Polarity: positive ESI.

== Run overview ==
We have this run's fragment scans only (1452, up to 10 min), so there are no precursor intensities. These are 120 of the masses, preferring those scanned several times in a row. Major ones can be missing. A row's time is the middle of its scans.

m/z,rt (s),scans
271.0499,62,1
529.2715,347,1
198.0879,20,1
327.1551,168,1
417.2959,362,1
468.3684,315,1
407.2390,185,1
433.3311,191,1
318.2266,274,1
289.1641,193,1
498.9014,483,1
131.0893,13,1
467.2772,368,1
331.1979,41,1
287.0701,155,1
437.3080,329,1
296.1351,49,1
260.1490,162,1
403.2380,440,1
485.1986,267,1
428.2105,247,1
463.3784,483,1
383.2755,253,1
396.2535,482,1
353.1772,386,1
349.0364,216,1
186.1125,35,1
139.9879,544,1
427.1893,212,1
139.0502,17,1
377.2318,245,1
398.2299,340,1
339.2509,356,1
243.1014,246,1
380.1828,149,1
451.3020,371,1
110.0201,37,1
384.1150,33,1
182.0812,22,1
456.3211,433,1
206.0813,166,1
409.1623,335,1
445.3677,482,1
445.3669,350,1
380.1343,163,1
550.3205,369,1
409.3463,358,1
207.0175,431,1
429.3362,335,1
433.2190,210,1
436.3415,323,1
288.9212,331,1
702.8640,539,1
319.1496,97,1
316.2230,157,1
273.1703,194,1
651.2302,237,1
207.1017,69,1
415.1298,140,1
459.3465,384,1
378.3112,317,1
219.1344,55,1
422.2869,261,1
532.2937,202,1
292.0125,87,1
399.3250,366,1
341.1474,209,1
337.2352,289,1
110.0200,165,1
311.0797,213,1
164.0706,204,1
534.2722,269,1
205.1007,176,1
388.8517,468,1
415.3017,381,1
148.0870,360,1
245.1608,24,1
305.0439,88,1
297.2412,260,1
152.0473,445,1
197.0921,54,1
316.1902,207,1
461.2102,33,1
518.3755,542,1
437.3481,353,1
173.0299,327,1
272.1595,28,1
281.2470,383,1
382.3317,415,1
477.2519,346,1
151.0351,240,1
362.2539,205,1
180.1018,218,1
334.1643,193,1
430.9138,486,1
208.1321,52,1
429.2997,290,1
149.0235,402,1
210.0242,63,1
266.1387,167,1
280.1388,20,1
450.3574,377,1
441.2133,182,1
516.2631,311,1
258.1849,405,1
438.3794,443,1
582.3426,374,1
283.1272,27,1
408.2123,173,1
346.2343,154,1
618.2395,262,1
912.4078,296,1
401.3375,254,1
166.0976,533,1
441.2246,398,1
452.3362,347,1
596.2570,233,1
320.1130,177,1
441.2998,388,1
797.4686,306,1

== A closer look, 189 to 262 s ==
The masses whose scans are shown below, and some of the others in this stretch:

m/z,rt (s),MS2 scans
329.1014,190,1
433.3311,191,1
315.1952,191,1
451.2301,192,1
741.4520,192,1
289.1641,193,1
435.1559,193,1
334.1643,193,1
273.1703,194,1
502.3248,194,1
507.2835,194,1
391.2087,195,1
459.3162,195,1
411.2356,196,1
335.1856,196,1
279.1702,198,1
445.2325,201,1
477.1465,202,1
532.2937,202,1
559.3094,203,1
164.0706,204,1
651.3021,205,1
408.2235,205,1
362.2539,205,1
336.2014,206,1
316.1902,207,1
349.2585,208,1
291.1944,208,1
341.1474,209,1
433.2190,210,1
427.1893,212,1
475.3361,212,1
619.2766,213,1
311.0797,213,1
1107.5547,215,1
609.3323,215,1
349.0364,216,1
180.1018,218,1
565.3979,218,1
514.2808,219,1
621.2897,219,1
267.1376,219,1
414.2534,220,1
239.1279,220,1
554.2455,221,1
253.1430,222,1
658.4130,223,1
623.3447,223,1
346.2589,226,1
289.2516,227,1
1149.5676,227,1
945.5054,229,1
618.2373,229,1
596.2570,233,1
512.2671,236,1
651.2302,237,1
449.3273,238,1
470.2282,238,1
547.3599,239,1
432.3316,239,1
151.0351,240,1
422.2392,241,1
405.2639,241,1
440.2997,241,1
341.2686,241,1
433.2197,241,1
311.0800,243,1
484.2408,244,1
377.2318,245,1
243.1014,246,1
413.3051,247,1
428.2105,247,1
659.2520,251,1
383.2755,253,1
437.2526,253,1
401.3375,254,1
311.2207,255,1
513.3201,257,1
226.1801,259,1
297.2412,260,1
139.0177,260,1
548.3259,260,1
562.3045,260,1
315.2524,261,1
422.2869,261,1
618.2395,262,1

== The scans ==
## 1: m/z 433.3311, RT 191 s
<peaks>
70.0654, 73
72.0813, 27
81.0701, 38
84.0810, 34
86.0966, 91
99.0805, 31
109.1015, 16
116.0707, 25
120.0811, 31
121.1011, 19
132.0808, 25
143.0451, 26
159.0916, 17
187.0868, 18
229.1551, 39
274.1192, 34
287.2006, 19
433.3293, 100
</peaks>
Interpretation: Fragments with one fitting formula: 159.0916 C10H11N2+, 143.0451 C5H7N2O3+, 132.0808 C9H10N+, 121.1011 C9H13+, 120.0811 C8H10N+, 116.0707 C5H10NO2+, 109.1015 C8H13+, 86.0966 C5H12N+, 84.0810 C5H10N+, 81.0701 C6H9+, 72.0813 C4H10N+, 70.0654 C4H8N+. Commonly read as 159.0916 (tryptophan immonium), 120.0811 (phenylalanine immonium), 86.0966 (leucine or isoleucine immonium), though other structures fit.

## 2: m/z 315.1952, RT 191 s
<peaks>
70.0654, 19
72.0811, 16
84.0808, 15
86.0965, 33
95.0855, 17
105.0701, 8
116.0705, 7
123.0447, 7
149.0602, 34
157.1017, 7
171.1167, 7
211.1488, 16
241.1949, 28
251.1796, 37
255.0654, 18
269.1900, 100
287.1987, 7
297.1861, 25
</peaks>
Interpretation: Losses from the precursor: H2O to 297.1861, CH2O2 to 269.1900, CH2O2 + H2O to 251.1796, C2H2O3 to 241.1949. Fragments with one fitting formula: 171.1167 C13H15+, 157.1017 C12H13+, 123.0447 C7H7O2+, 105.0701 C8H9+, 95.0855 C7H11+, 86.0965 C5H12N+, 84.0808 C5H10N+, 72.0811 C4H10N+, 70.0654 C4H8N+. Commonly read as 86.0965 (leucine or isoleucine immonium), 70.0654 (proline immonium), though other structures fit.

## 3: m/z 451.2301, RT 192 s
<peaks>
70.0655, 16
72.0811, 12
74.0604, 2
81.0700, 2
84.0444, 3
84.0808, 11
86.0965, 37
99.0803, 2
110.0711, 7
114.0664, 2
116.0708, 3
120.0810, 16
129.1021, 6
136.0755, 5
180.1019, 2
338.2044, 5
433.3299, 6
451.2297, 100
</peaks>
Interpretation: Fragments with one fitting formula: 120.0810 C8H10N+, 116.0708 C5H10NO2+, 110.0711 C5H8N3+, 86.0965 C5H12N+, 84.0808 C5H10N+, 84.0444 C4H6NO+, 81.0700 C6H9+, 74.0604 C3H8NO+, 72.0811 C4H10N+, 70.0655 C4H8N+. Commonly read as 120.0810 (phenylalanine immonium), 110.0711 (histidine immonium), 86.0965 (leucine or isoleucine immonium), though other structures fit. Candidate ion formulas, none certain: C20H31N6O6+ 0.26.

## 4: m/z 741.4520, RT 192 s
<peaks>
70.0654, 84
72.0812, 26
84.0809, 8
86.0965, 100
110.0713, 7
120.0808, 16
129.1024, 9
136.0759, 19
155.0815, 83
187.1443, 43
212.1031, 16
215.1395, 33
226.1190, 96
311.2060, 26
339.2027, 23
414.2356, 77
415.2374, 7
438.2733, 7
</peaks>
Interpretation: Best ion formula, uncertain: C34H61N8O10+. (p = 0.68).
Peak formulas, by exact mass:
  70.0654: C4H8N+
  72.0812: C4H10N+
  84.0809: C5H10N+
  86.0965: C5H12N+
  110.0713: C5H8N3+
  120.0808: C8H10N+
  129.1024: C6H13N2O+
  136.0759: C8H10NO+
  155.0815: C7H11N2O2+
  187.1443: C9H19N2O2+
  212.1031: C9H14N3O3+
  215.1395: C10H19N2O3+
  226.1190: C10H16N3O3+
  311.2060: C14H31O7+

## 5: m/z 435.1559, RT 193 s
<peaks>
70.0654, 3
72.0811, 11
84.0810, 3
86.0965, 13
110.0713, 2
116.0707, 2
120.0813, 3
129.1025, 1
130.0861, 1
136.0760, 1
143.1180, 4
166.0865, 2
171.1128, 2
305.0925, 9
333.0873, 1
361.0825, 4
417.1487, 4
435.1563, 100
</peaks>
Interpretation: Likely formula C19H28N2O6S ([M+Na]+, ion C19H28N2NaO6S+). A better scan would help confirm this. (p = 0.84).
Possible structures for C19H28N2O6S [M+Na]+ (probability):
  CC(C)(CO)C(O)C(=O)NCCC(=O)NCCSC(=O)C(O)c1ccccc1 (in silico) (13%)
  CC(C)(CO)C(O)C(=O)NCCC(=O)NCCSC(=O)Cc1ccc(O)cc1 (in silico) (4%)
  something else (83%)
Peak formulas, by exact mass:
  70.0654: C4H8N+
  72.0811: C4H10N+
  84.0810: C5H10N+
  86.0965: C5H12N+
  116.0707: C5H10NO2+
  120.0813: C8H10N+
  129.1025: C6H13N2O+
  130.0861: C6H12NO2+
  136.0760: C8H10NO+
  143.1180: C7H15N2O+
  166.0865: C9H12NO2+
  171.1128: C8H15N2O2+
  305.0925: C13H18N2NaO3S+ (loss of C6H10O3)
  333.0873: C14H18N2NaO4S+ (loss of C5H10O2)
  361.0825: C15H18N2NaO5S+ (loss of C4H10O)
  435.1563: precursor

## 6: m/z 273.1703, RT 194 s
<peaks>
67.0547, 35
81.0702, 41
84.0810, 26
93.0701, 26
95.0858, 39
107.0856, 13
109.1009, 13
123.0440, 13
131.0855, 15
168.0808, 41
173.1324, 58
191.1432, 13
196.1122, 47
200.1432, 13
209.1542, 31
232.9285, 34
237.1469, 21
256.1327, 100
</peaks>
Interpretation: Losses from the precursor: CH2O2 + H2O to 209.1542. Fragments with one fitting formula: 109.1009 C8H13+, 107.0856 C8H11+, 95.0858 C7H11+, 93.0701 C7H9+, 84.0810 C5H10N+, 81.0702 C6H9+, 67.0547 C5H7+. Commonly read as 84.0810 (lysine or pipecolate immonium), though other structures fit. Candidate ion formulas, none certain: C15H21N4O+ 0.34.

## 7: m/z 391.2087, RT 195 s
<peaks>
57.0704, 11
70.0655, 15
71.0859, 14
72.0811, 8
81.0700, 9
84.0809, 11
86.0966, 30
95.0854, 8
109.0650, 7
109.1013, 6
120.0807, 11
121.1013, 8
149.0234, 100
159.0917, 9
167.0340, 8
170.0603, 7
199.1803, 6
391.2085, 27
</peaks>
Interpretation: Fragments with one fitting formula: 159.0917 C10H11N2+, 121.1013 C9H13+, 120.0807 C8H10N+, 109.1013 C8H13+, 109.0650 C7H9O+, 95.0854 C7H11+, 86.0966 C5H12N+, 84.0809 C5H10N+, 81.0700 C6H9+, 72.0811 C4H10N+, 71.0859 C5H11+, 70.0655 C4H8N+, 57.0704 C4H9+. Commonly read as 86.0966 (leucine or isoleucine immonium), 70.0655 (proline immonium), though other structures fit. Candidate ion formulas, none certain: C18H27N6O4+ 0.32.

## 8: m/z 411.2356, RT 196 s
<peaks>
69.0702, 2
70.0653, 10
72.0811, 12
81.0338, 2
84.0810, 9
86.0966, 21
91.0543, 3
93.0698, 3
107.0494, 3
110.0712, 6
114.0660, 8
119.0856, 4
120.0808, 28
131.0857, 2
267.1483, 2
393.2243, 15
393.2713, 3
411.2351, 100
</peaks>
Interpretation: Losses from the precursor: H2O to 393.2243. Fragments with one fitting formula: 131.0857 C10H11+, 120.0808 C8H10N+, 119.0856 C9H11+, 114.0660 C4H8N3O+, 110.0712 C5H8N3+, 107.0494 C7H7O+, 93.0698 C7H9+, 91.0543 C7H7+, 86.0966 C5H12N+, 84.0810 C5H10N+, 81.0338 C5H5O+, 72.0811 C4H10N+, 70.0653 C4H8N+, 69.0702 C5H9+. Commonly read as 120.0808 (phenylalanine immonium), 110.0712 (histidine immonium), 86.0966 (leucine or isoleucine immonium), though other structures fit. Candidate ion formulas, none certain: C18H31N6O5+ 0.25.

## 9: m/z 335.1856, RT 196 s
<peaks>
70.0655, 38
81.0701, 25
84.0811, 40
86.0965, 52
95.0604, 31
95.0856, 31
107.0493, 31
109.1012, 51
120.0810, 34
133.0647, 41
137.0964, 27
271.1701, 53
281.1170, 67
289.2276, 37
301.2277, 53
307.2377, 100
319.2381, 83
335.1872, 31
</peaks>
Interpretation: Losses from the precursor: CH2O2 + H2O to 271.1701. Fragments with one fitting formula: 137.0964 C9H13O+, 120.0810 C8H10N+, 109.1012 C8H13+, 107.0493 C7H7O+, 95.0856 C7H11+, 95.0604 C5H7N2+, 86.0965 C5H12N+, 84.0811 C5H10N+, 81.0701 C6H9+, 70.0655 C4H8N+. Commonly read as 120.0810 (phenylalanine immonium), 86.0965 (leucine or isoleucine immonium), 84.0811 (lysine or pipecolate immonium), though other structures fit.

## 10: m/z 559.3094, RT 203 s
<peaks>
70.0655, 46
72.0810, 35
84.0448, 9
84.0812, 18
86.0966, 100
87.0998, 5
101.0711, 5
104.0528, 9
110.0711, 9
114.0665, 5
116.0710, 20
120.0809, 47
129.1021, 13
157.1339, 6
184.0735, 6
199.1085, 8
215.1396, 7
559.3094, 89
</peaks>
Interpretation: Fragments with one fitting formula: 157.1339 C8H17N2O+, 120.0809 C8H10N+, 116.0710 C5H10NO2+, 110.0711 C5H8N3+, 86.0966 C5H12N+, 84.0812 C5H10N+, 84.0448 C4H6NO+, 72.0810 C4H10N+, 70.0655 C4H8N+. Commonly read as 120.0809 (phenylalanine immonium), 84.0812 (lysine or pipecolate immonium), 70.0655 (proline immonium), though other structures fit. Candidate ion formulas, none certain: C24H43N6O9+ 0.11.

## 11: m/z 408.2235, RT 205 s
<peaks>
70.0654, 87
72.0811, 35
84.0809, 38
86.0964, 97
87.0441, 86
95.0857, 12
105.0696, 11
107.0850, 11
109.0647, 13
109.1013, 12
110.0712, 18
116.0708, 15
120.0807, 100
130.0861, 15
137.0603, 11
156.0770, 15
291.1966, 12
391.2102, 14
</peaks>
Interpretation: Fragments with one fitting formula: 137.0603 C8H9O2+, 120.0807 C8H10N+, 116.0708 C5H10NO2+, 110.0712 C5H8N3+, 109.1013 C8H13+, 107.0850 C8H11+, 105.0696 C8H9+, 95.0857 C7H11+, 87.0441 C4H7O2+, 86.0964 C5H12N+, 84.0809 C5H10N+, 72.0811 C4H10N+, 70.0654 C4H8N+. Commonly read as 120.0807 (phenylalanine immonium), 110.0712 (histidine immonium), 86.0964 (leucine or isoleucine immonium), though other structures fit.

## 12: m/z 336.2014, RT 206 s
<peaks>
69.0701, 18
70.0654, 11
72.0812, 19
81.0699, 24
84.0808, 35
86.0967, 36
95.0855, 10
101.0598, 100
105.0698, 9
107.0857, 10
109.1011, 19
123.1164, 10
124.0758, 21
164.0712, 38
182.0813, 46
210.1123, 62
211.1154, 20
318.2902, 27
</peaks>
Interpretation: Candidate ion formulas, none certain: C15H30NO7+ 0.54. If C15H30NO7+: fragments: 182.0813 C9H12NO3+, 164.0712 C9H10NO2+, 123.1164 C9H15+, 109.1011 C8H13+, 107.0857 C8H11+, 105.0698 C8H9+, 101.0598 C5H9O2+, 95.0855 C7H11+, 81.0699 C6H9+, 69.0701 C5H9+.

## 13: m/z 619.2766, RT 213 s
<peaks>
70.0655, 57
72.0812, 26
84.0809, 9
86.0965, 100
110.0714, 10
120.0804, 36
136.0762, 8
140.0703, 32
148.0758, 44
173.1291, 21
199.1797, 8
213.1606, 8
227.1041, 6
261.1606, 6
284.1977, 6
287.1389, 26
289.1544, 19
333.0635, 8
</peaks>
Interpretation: Best ion formula, uncertain: C33H39N4O8+. This ion alone may not settle the call. (p = 0.75).
Peak formulas, by exact mass:
  70.0655: C4H8N+
  72.0812: C4H10N+
  84.0809: C5H10N+
  86.0965: C5H12N+
  110.0714: C5H8N3+
  120.0804: C8H10N+
  136.0762: C8H10NO+
  140.0703: C7H10NO2+
  148.0758: C9H10NO+
  173.1291: C8H17N2O2+
  199.1797: C11H23N2O+
  213.1606: C11H21N2O2+
  261.1606: C15H21N2O2+
  284.1977: C14H26N3O3+
  287.1389: C16H19N2O3+
  289.1544: C16H21N2O3+

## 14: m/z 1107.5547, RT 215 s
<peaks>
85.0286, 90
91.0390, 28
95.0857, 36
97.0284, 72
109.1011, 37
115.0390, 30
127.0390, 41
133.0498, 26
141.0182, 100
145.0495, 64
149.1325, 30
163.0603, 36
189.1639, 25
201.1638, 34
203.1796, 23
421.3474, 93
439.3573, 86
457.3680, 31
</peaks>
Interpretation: Fragments with one fitting formula: 149.1325 C11H17+, 115.0390 C5H7O3+, 109.1011 C8H13+, 95.0857 C7H11+, 91.0390 C3H7O3+, 85.0286 C4H5O2+.

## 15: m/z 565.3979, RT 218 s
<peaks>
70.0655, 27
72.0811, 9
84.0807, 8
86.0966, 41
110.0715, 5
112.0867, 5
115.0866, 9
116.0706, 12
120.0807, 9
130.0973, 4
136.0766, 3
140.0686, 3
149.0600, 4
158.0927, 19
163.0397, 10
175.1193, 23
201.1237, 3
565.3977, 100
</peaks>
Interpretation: [M+H]+ of C30H52N4O6; a weak lead is Arg-CA, CC(CCC(=O)NC(CCCNC(=N)N)C(=O)O)C1CCC2C3C(O)CC4CC(O)CCC4(C)C3CC(O)C12C or something close to it. (p = 0.63). Class: Steroids and steroid derivatives.
Peak formulas, by exact mass:
  70.0655: C4H8N+
  72.0811: C4H10N+
  84.0807: C5H10N+
  86.0966: C5H12N+
  110.0715: C5H8N3+
  112.0867: C5H10N3+
  115.0866: C5H11N2O+
  116.0706: C5H10NO2+
  120.0807: C8H10N+
  130.0973: C5H12N3O+
  136.0766: C8H10NO+
  149.0600: C9H9O2+
  158.0927: C6H12N3O2+
  163.0397: C9H7O3+
  175.1193: C6H15N4O2+
  201.1237: C9H17N2O3+
  565.3977: precursor

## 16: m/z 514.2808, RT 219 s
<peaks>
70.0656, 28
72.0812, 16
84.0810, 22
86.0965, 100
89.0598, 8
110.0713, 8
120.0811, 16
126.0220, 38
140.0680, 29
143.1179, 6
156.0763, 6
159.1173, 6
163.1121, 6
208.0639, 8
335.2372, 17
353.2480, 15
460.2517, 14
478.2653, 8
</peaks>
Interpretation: Likely formula C26H43NO7S ([M+H]+, ion C26H44NO7S+). (p = 0.82). Class: Steroids and steroid derivatives. A better scan would help confirm this.
Possible structures for C26H43NO7S [M+H]+ (probability):
  7-oxo-taurodeoxycholate, CC(CCC(=O)NCCS(=O)(=O)O)C1CCC2C3C(=O)CC4CC(O)CCC4(C)C3CC(O)C12C (15%)
  CC(CCC(=O)NCCS(=O)(=O)O)C1CCC2C3C(=O)C(O)C4CC(O)CCC4(C)C3CCC12C (in silico) (3%)
  something else (82%)
Peak formulas, by exact mass:
  70.0656: C4H8N+
  72.0812: C4H10N+
  84.0810: C5H10N+
  86.0965: C5H12N+
  120.0811: C8H10N+
  126.0220: C2H8NO3S+
  159.1173: C12H15+
  163.1121: C11H15O+
  208.0639: C7H14NO4S+
  335.2372: C24H31O+
  353.2480: C24H33O2+
  460.2517: C26H38NO4S+ (loss of 3 H2O)

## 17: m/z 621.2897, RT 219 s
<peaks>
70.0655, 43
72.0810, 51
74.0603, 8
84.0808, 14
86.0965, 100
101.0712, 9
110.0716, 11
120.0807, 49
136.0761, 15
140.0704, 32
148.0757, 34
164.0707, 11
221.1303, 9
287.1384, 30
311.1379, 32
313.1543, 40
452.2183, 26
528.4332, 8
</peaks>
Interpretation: Best ion formula, uncertain: C33H41N4O8+. A better scan would help confirm this. (p = 0.69).
Peak formulas, by exact mass:
  70.0655: C4H8N+
  72.0810: C4H10N+
  74.0603: C3H8NO+
  84.0808: C5H10N+
  86.0965: C5H12N+
  101.0712: C4H9N2O+
  110.0716: C5H8N3+
  120.0807: C8H10N+
  136.0761: C8H10NO+
  140.0704: C7H10NO2+
  148.0757: C9H10NO+
  164.0707: C9H10NO2+
  287.1384: C16H19N2O3+
  311.1379: C18H19N2O3+
  313.1543: C18H21N2O3+
  452.2183: C25H30N3O5+ (loss of C8H11NO3)

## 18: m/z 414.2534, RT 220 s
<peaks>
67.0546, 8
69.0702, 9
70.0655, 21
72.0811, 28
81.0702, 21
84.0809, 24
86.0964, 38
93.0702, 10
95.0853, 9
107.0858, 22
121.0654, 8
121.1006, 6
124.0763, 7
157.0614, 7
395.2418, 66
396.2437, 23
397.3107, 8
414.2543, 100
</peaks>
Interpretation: Fragments with one fitting formula: 124.0763 C7H10NO+, 121.1006 C9H13+, 121.0654 C8H9O+, 107.0858 C8H11+, 95.0853 C7H11+, 93.0702 C7H9+, 86.0964 C5H12N+, 84.0809 C5H10N+, 81.0702 C6H9+, 72.0811 C4H10N+, 70.0655 C4H8N+, 69.0702 C5H9+, 67.0546 C5H7+. Commonly read as 86.0964 (leucine or isoleucine immonium), 84.0809 (lysine or pipecolate immonium), 70.0655 (proline immonium), though other structures fit.

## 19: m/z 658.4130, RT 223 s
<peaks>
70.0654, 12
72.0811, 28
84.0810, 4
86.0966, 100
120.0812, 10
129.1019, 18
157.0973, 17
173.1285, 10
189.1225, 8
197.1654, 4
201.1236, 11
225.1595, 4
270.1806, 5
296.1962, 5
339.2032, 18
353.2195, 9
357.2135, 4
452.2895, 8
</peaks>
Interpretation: [M+H]+ of C30H55N7O9; a weak lead is CC(C)CC(N)C(=O)NC(CC(C)C)C(=O)NC(CO)C(=O)NCC(=O)NC(C(=O)NC(CC(C)C)C(=O)NCC(=O)O)C(C)C or something close to it. (p = 0.51).
Peak formulas, by exact mass:
  70.0654: C4H8N+
  72.0811: C4H10N+
  84.0810: C5H10N+
  86.0966: C5H12N+
  120.0812: C8H10N+
  129.1019: C6H13N2O+
  157.0973: C7H13N2O2+
  173.1285: C8H17N2O2+
  201.1236: C9H17N2O3+
  225.1595: C12H21N2O2+
  270.1806: C13H24N3O3+
  296.1962: C15H26N3O3+
  353.2195: C17H29N4O4+

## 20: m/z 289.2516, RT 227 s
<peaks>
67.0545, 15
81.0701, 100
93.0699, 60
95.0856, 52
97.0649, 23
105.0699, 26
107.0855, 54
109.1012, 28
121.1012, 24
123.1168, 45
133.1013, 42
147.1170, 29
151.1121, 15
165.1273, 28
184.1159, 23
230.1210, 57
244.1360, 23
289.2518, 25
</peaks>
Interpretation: Fragments with one fitting formula: 151.1121 C10H15O+, 147.1170 C11H15+, 133.1013 C10H13+, 123.1168 C9H15+, 121.1012 C9H13+, 109.1012 C8H13+, 107.0855 C8H11+, 105.0699 C8H9+, 97.0649 C6H9O+, 95.0856 C7H11+, 93.0699 C7H9+, 81.0701 C6H9+, 67.0545 C5H7+.

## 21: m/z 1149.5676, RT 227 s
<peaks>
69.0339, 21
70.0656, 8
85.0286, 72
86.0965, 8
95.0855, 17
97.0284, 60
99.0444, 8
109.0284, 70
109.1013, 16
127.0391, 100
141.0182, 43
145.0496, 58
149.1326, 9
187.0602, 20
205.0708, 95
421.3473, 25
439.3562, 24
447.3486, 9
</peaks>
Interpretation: [M+H]+ of C55H88O25; a weak lead is CC(=O)OC1CC(C)(C)CC2C3=CCC4C5(C)CCC(OC6OC(C(=O)O)C(O)C(OC7OCC(O)C(O)C7OC7OC(CO)C(O)C(O)C7O)C6OC6OC(CO)C(O)C(O)C6O)C(C)(C)C5CCC4(C)C3(C)CC(O)C12CO or something close to it. (p = 0.51).
Peak formulas, by exact mass:
  69.0339: C4H5O+
  85.0286: C4H5O2+
  95.0855: C7H11+
  97.0284: C5H5O2+
  99.0444: C5H7O2+
  109.0284: C6H5O2+
  109.1013: C8H13+
  127.0391: C6H7O3+
  141.0182: C6H5O4+
  145.0496: C6H9O4+
  149.1326: C11H17+
  187.0602: C8H11O5+
  205.0708: C8H13O6+
  421.3473: C30H45O+
  439.3562: C30H47O2+
  447.3486: C28H47O4+

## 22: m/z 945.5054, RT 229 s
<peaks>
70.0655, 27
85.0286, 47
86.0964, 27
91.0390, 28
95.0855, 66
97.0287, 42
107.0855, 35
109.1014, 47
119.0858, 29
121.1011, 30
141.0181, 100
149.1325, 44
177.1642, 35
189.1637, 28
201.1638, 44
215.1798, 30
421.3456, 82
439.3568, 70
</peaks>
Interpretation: Fragments with one fitting formula: 149.1325 C11H17+, 121.1011 C9H13+, 119.0858 C9H11+, 109.1014 C8H13+, 107.0855 C8H11+, 97.0287 C5H5O2+, 95.0855 C7H11+, 91.0390 C3H7O3+, 86.0964 C5H12N+, 85.0286 C4H5O2+, 70.0655 C4H8N+. Commonly read as 86.0964 (leucine or isoleucine immonium), 70.0655 (proline immonium), though other structures fit.

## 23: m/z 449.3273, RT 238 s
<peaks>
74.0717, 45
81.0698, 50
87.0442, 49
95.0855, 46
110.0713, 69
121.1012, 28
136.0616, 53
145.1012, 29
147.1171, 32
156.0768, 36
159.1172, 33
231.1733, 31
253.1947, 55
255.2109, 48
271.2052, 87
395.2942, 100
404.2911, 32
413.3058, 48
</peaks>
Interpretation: Losses from the precursor: 2 H2O to 413.3058. Fragments with one fitting formula: 159.1172 C12H15+, 156.0768 C6H10N3O2+, 147.1171 C11H15+, 145.1012 C11H13+, 121.1012 C9H13+, 110.0713 C5H8N3+, 95.0855 C7H11+, 87.0442 C4H7O2+, 81.0698 C6H9+, 74.0717 C2H8N3+. Commonly read as 110.0713 (histidine immonium), though other structures fit.

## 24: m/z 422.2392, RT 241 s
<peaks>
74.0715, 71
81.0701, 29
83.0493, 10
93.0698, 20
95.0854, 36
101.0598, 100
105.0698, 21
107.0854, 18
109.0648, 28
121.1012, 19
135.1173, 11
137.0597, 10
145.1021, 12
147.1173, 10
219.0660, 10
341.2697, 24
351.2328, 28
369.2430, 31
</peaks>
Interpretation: Best ion formula, uncertain: C19H36NO9+.
Peak formulas, by exact mass:
  81.0701: C6H9+
  83.0493: C5H7O+
  93.0698: C7H9+
  95.0854: C7H11+
  101.0598: C5H9O2+
  105.0698: C8H9+
  107.0854: C8H11+
  109.0648: C7H9O+
  121.1012: C9H13+
  135.1173: C10H15+
  137.0597: C8H9O2+
  145.1021: C11H13+
  147.1173: C11H15+
  219.0660: C12H11O4+

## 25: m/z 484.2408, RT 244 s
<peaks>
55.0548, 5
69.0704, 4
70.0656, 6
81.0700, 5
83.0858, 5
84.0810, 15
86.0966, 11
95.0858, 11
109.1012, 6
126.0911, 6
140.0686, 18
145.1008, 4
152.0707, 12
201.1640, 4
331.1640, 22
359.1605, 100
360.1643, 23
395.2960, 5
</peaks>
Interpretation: Fragments with one fitting formula: 109.1012 C8H13+, 95.0858 C7H11+, 86.0966 C5H12N+, 84.0810 C5H10N+, 81.0700 C6H9+, 70.0656 C4H8N+.

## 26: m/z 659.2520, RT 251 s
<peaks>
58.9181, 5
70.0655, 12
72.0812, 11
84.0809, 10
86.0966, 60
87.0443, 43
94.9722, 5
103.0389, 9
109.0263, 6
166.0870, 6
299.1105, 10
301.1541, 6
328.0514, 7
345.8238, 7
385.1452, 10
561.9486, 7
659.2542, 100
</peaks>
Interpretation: Fragments with one fitting formula: 166.0870 C9H12NO2+, 103.0389 C4H7O3+, 87.0443 C4H7O2+, 86.0966 C5H12N+, 84.0809 C5H10N+, 72.0812 C4H10N+, 70.0655 C4H8N+. Commonly read as 86.0966 (leucine or isoleucine immonium), 84.0809 (lysine or pipecolate immonium), 70.0655 (proline immonium), though other structures fit.

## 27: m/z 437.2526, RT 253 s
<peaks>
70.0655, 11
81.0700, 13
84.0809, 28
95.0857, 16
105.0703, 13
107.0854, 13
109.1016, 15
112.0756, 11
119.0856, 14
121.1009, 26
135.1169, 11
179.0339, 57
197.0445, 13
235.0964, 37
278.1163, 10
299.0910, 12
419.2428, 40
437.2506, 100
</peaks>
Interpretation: Losses from the precursor: H2O to 419.2428. Fragments with one fitting formula: 135.1169 C10H15+, 121.1009 C9H13+, 119.0856 C9H11+, 109.1016 C8H13+, 107.0854 C8H11+, 105.0703 C8H9+, 95.0857 C7H11+, 84.0809 C5H10N+, 81.0700 C6H9+, 70.0655 C4H8N+. Commonly read as 84.0809 (lysine or pipecolate immonium), 70.0655 (proline immonium), though other structures fit.

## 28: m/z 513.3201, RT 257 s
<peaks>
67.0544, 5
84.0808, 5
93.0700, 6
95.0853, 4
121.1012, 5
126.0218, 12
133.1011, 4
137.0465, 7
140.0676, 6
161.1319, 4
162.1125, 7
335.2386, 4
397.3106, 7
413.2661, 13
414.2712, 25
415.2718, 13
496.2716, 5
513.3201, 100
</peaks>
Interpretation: Fragments with one fitting formula: 161.1319 C12H17+, 133.1011 C10H13+, 121.1012 C9H13+, 95.0853 C7H11+, 93.0700 C7H9+, 84.0808 C5H10N+, 67.0544 C5H7+. Commonly read as 84.0808 (lysine or pipecolate immonium), though other structures fit.

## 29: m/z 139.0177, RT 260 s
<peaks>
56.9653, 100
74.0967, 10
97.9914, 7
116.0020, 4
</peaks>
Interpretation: Reads as inorganic or metal-containing ion. (p = 0.80)

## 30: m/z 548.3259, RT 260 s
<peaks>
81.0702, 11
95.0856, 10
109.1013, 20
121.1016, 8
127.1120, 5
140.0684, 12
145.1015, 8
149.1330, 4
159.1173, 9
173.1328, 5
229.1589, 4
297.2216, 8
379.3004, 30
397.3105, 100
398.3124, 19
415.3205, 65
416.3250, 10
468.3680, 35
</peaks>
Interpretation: Best ion formula, uncertain: C27H50NO8S+.

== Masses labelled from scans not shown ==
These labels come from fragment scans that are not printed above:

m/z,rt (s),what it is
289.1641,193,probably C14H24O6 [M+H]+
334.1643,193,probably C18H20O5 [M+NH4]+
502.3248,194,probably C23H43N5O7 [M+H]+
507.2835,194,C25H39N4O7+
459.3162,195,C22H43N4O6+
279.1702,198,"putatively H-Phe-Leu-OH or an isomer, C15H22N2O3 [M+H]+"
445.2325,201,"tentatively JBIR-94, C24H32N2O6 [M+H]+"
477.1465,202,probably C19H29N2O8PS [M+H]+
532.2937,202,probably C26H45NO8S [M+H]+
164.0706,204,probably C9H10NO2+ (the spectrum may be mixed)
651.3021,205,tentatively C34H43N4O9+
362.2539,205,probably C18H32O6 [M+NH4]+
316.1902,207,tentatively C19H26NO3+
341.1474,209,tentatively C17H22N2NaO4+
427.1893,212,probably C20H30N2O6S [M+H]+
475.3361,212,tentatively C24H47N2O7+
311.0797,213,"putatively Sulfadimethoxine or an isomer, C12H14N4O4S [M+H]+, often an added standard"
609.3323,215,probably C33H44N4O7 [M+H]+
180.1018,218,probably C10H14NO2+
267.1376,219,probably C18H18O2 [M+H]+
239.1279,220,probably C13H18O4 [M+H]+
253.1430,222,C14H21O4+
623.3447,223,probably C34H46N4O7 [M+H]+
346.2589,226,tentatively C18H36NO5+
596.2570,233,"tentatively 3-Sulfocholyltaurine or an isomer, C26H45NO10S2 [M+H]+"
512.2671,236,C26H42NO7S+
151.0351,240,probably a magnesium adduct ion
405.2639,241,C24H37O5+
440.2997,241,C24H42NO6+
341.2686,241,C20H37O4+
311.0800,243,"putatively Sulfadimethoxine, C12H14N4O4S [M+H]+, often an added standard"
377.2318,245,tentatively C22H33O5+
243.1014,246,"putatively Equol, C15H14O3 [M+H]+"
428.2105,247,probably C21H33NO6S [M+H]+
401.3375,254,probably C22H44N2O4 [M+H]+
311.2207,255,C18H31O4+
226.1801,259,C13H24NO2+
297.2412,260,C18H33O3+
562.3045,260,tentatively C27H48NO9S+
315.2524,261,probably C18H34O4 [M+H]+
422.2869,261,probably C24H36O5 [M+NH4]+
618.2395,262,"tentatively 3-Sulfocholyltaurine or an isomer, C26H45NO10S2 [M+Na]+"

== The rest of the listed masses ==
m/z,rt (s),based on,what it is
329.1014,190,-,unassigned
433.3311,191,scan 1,unassigned
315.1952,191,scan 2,unassigned
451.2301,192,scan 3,unassigned
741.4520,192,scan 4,tentatively C34H61N8O10+
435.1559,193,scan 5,probably C19H28N2O6S [M+Na]+
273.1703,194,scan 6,unassigned
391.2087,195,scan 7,unassigned
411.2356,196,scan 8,unassigned
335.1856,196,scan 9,unassigned
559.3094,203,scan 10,unassigned
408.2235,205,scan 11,unassigned
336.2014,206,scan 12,unassigned
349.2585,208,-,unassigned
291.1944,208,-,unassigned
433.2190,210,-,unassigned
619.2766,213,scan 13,tentatively C33H39N4O8+
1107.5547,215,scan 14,unassigned
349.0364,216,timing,"probably [M+K]+ of the molecule that gives 311.0797 (putatively Sulfadimethoxine or an isomer), often an added standard"
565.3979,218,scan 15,"tentatively Arg-CA or an isomer, C30H52N4O6 [M+H]+"
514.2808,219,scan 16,probably C26H43NO7S [M+H]+
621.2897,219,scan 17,tentatively C33H41N4O8+
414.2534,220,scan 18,unassigned
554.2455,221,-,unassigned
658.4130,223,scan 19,"tentatively CC(C)CC(N)C(=O)NC(CC(C)C)C(=O)NC(CO)C(=O)NCC(=O)NC(C(=O)NC(CC(C)C)C(=O)NCC(=O)O)C(C)C or an isomer, C30H55N7O9 [M+H]+"
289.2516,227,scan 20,unassigned
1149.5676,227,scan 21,"tentatively CC(=O)OC1CC(C)(C)CC2C3=CCC4C5(C)CCC(OC6OC(C(=O)O)C(O)C(OC7OCC(O)C(O)C7OC7OC(CO)C(O)C(O)C7O)C6OC6OC(CO)C(O)C(O)C6O)C(C)(C)C5CCC4(C)C3(C)CC(O)C12CO or an isomer, C55H88O25 [M+H]+"
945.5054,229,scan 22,unassigned
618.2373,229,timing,probably [M+Na]+ of the molecule that gives 596.2570 (tentatively 3-Sulfocholyltaurine or an isomer)
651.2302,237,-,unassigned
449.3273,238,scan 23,unassigned
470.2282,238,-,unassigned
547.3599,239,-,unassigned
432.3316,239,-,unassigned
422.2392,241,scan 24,tentatively C19H36NO9+
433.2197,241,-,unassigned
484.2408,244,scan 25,unassigned
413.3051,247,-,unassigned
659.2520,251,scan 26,unassigned
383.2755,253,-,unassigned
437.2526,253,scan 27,unassigned
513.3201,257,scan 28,unassigned
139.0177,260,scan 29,probably an inorganic or metal-containing ion
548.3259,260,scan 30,tentatively C27H50NO8S+

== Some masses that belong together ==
- At 213 s, 2 masses probably come from one molecule, putatively Sulfadimethoxine or an isomer (C12H14N4O4S), often an added standard: 311.0797 [M+H]+ and 349.0364 [M+K]+.
- At 233 s, 2 masses probably come from one molecule, tentatively 3-Sulfocholyltaurine or an isomer (C26H45NO10S2): 596.2570 [M+H]+ and 618.2373 [M+Na]+.